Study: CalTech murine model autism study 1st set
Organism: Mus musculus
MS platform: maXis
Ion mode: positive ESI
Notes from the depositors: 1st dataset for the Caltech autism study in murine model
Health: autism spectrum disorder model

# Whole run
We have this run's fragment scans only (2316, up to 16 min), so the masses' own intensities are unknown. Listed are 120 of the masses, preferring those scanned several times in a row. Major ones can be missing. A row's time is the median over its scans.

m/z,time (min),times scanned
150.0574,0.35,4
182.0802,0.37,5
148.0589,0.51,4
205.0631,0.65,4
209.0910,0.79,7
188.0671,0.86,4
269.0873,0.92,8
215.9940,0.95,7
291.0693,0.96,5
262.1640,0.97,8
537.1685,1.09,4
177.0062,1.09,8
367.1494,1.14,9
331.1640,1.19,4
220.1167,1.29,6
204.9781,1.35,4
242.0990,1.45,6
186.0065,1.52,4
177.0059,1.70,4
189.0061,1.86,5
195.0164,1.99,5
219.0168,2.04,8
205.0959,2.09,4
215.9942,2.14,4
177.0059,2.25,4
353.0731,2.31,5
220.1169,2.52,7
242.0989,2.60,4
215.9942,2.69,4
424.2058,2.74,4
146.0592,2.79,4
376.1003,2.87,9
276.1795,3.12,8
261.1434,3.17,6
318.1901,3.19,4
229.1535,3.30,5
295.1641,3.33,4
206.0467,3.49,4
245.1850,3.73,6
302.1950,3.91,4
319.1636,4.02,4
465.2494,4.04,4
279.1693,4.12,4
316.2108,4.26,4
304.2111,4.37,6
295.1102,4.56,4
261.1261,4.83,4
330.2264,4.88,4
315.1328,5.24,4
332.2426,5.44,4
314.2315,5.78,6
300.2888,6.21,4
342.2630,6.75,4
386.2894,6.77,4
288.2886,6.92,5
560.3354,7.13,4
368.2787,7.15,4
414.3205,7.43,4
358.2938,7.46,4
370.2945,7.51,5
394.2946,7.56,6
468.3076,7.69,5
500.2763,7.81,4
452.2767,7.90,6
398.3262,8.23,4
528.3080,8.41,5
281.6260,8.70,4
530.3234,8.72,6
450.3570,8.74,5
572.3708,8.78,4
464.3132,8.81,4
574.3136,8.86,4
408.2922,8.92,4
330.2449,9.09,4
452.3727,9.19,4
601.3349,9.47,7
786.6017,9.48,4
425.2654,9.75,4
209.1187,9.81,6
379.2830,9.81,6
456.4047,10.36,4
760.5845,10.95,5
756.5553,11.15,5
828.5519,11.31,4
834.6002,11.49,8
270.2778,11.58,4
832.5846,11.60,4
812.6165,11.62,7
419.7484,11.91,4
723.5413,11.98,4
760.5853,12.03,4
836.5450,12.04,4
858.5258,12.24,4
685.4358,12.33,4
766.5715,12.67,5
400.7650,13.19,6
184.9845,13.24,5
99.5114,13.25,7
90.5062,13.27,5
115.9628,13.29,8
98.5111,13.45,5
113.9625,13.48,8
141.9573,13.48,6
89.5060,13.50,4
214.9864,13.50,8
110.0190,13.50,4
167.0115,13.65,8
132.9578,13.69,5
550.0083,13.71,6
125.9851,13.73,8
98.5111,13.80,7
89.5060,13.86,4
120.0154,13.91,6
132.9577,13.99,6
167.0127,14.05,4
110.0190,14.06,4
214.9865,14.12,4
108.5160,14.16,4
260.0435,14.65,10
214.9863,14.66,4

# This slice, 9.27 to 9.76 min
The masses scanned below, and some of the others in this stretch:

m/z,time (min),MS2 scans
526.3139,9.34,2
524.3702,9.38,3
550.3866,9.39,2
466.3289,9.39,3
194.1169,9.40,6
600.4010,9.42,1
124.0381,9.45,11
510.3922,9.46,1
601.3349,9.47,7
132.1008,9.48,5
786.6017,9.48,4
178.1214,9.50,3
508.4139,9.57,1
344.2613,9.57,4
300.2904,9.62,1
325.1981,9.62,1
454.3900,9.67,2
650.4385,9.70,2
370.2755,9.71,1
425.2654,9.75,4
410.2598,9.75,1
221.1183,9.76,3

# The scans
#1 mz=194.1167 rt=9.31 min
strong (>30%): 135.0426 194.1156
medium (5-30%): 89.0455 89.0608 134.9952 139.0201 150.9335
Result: Tentative composition C11H16NO2+.

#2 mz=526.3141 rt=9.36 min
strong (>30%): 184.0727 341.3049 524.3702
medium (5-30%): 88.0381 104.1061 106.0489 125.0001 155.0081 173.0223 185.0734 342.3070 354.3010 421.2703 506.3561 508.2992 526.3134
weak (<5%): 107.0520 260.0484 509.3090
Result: The ion is C24H49NO9P+. Likely class: Glycerophospholipids.
Assigned peaks:
- 88.0381: C3H6NO2+
- 104.1061: C5H14NO+
- 106.0489: C3H8NO3+
- 184.0727: C5H15NO4P+
- 341.3049: C21H41O3+
- 421.2703: C21H42O6P+
- 508.2992: C24H47NO8P+ loss of H2O
- 526.3134: C24H49NO9P+ precursor

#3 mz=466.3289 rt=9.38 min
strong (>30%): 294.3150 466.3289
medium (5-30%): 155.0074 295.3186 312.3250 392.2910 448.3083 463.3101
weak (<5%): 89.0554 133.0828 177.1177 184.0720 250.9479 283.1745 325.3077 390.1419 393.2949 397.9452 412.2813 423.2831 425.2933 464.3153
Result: A weak lead: LPE O-18:1, C23H48NO6P, [M+H]+. A better scan would help confirm this.
Assigned peaks:
- 184.0720: C5H15NO4P+
- 294.3150: C20H40N+
- 312.3250: C20H42NO+
- 392.2910: C20H43NO4P+ loss of C3H6O2
- 423.2831: C21H44O6P+ loss of C2H5N
- 466.3289: C23H49NO6P+ precursor

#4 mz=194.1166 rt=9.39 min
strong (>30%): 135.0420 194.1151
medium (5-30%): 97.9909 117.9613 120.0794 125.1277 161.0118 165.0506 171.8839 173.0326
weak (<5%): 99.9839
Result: The ion is C11H16NO2+. A better scan would help confirm this.

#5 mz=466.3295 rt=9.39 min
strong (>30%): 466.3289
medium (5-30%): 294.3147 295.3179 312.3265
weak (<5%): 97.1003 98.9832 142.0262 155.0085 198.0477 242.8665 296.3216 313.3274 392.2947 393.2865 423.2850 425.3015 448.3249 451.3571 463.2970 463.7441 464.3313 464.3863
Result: A weak lead: LPE O-18:1, C23H48NO6P, [M+H]+. A better scan would help confirm this.
Assigned peaks:
- 98.9832: H4O4P+
- 142.0262: C2H9NO4P+
- 155.0085: C3H8O5P+
- 294.3147: C20H40N+
- 423.2850: C21H44O6P+ loss of C2H5N
- 466.3289: C23H49NO6P+ precursor

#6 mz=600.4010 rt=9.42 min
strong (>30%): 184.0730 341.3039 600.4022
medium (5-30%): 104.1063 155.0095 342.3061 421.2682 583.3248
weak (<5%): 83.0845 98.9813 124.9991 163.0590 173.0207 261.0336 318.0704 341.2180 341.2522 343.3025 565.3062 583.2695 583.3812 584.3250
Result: Level 3: LPC 24:4 | C32H58NO7P | [M+H]+.
Assigned peaks:
- 104.1063: C5H14NO+
- 155.0095: C3H8O5P+
- 173.0207: C3H10O6P+
- 184.0730: C5H15NO4P+
- 341.3039: C21H41O3+
- 421.2682: C21H42O6P+
- 600.4022: C32H59NO7P+ precursor

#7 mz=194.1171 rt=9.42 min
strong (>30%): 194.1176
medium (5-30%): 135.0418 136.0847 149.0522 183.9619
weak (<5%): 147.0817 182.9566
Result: Tentative composition C11H16NO2+. A better scan would help confirm this.

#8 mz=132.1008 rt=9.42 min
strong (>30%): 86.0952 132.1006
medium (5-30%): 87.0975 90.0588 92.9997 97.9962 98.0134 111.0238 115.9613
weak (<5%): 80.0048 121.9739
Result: Tentatively Leucine, CC(C)CC(N)C(=O)O or a related isomer (C6H13NO2, [M+H]+). Likely class: Carboxylic acids and derivatives.
Assigned peaks:
- 86.0952: C5H12N+ loss of CH2O2
- 132.1006: C6H14NO2+ precursor

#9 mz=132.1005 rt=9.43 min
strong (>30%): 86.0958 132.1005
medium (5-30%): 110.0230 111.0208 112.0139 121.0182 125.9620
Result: Mass differences fit CH2O2 to 86.0958. Low-mass fragments fit 86.0958 C5H12N+. No formula scored well. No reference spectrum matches.

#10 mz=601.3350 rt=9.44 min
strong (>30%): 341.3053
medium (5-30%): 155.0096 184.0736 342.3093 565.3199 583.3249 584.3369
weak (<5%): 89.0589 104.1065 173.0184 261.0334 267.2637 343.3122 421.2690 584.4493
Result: The ion is C27H54O12P+. A better scan would help confirm this.

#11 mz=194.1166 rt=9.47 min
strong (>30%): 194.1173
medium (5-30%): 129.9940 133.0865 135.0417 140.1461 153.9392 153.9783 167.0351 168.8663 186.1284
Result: Tentative composition C11H16NO2+. A better scan would help confirm this.

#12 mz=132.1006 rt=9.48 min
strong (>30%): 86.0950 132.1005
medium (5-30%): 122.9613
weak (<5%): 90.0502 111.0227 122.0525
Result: Mass differences fit CH2O2 to 86.0950. Low-mass fragments fit 86.0950 C5H12N+. No formula scored well. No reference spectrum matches.

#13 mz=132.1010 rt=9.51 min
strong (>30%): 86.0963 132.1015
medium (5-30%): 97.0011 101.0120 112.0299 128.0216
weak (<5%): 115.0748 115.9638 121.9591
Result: C6H14NO2+; most likely C6H13NO2 as [M+H]+. No structure assigned. Likely class: Carboxylic acids and derivatives.
Assigned peaks:
- 86.0963: C5H12N+ loss of CH2O2
- 115.0748: C6H11O2+ loss of NH3
- 132.1015: C6H14NO2+ precursor

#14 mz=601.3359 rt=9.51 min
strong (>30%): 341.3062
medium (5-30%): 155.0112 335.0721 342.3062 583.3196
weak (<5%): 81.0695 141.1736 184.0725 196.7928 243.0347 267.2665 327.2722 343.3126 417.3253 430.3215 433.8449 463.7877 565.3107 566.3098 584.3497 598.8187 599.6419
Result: The ion is C27H54O12P+. A better scan would help confirm this.

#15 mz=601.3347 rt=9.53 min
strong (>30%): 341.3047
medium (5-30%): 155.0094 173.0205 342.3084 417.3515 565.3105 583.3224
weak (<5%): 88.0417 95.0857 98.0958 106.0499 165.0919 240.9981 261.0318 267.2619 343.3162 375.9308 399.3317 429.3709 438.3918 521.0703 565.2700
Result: Likely the lipid LPI 18:0 (C27H53O12P, [M+H]+). A better scan would help confirm this.
Assigned peaks:
- 155.0094: C3H8O5P+
- 173.0205: C3H10O6P+
- 341.3047: C21H41O3+
- 565.3105: C27H50O10P+ loss of 2 H2O
- 583.3224: C27H52O11P+ loss of H2O

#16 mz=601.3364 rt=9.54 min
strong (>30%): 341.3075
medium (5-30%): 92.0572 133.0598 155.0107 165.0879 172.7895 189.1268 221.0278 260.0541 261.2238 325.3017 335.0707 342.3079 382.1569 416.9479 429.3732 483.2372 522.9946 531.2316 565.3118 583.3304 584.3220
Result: The ion is C27H54O12P+. A better scan would help confirm this.

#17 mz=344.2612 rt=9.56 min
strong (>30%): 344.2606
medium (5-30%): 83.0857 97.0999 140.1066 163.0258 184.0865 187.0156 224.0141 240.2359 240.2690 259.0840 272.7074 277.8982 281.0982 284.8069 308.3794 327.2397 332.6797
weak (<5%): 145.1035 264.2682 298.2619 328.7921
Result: Low-mass fragments fit 140.1066 C8H14NO+, 97.0999 C7H13+, 83.0857 C6H11+. No formula scored well. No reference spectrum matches.

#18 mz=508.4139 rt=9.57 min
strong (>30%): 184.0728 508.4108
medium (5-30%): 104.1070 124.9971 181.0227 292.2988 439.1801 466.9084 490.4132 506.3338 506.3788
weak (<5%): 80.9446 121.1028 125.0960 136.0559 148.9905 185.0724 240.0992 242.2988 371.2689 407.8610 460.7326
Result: Low-mass fragments fit 125.0960 C8H13O+, 104.1070 C5H14NO+. No formula scored well. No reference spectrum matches.

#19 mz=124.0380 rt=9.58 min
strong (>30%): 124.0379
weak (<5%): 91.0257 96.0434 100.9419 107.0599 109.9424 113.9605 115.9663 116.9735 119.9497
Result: Mass differences fit CO to 96.0434. No formula scored well. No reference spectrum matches.

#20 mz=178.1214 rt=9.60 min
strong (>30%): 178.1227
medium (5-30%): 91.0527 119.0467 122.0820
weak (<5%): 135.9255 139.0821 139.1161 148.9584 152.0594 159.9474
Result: The ion is C11H16NO+. A better scan would help confirm this.

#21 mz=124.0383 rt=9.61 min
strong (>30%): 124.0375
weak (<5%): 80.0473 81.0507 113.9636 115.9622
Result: The ion is C6H6NO2+. A better scan would help confirm this.

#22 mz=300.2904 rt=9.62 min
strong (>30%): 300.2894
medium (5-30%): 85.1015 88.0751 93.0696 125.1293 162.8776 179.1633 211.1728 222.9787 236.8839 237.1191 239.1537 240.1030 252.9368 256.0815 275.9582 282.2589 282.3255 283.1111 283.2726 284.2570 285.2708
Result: Tentative composition C18H38NO2+. A better scan would help confirm this.

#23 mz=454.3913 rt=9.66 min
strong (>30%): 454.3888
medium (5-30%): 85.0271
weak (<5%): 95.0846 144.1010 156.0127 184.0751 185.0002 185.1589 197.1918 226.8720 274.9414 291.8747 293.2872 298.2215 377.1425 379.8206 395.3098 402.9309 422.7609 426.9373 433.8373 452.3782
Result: Tentative composition C27H52NO4+. A better scan would help confirm this.

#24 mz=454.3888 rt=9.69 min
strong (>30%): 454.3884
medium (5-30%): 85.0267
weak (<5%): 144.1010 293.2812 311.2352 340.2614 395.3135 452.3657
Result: [M+H]+ of CAR 20:1, C27H51NO4 (rule-based lipid annotation).
Assigned peaks:
- 144.1010: C7H14NO2+
- 293.2812: C20H37O+
- 395.3135: C24H43O4+ loss of C3H9N
- 454.3884: C27H52NO4+ precursor

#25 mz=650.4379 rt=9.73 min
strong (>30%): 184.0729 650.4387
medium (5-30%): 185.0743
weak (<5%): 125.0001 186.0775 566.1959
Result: The ion is C33H65NO9P+.
Assigned peaks:
- 184.0729: C5H15NO4P+
- 650.4387: C33H65NO9P+ precursor

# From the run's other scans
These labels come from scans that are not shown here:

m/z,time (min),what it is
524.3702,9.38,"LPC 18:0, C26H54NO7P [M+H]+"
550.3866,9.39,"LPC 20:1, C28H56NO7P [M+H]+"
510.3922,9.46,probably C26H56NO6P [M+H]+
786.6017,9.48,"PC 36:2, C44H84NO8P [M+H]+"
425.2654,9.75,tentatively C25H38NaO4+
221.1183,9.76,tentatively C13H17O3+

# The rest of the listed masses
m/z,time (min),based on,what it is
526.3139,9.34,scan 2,C24H49NO9P+
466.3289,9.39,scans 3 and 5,"tentatively LPE O-18:1, C23H48NO6P [M+H]+"
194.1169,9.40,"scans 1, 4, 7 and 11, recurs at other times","tentatively C11H16NO2+ (perhaps background, or a peak's tail)"
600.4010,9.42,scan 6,"LPC 24:4, C32H58NO7P [M+H]+"
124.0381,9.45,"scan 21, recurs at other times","probably C6H6NO2+ (perhaps background, or a peak's tail)"
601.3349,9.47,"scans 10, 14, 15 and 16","likely LPI 18:0, C27H53O12P [M+H]+"
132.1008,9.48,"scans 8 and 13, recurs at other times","tentatively Leucine or an isomer, C6H13NO2 [M+H]+ (perhaps background, or a peak's tail)"
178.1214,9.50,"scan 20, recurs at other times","probably C11H16NO+ (perhaps background, or a peak's tail)"
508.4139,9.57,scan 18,unlabelled
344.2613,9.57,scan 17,unlabelled
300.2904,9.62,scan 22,tentatively C18H38NO2+
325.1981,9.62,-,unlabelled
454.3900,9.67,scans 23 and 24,"CAR 20:1, C27H51NO4 [M+H]+"
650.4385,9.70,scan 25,C33H65NO9P+
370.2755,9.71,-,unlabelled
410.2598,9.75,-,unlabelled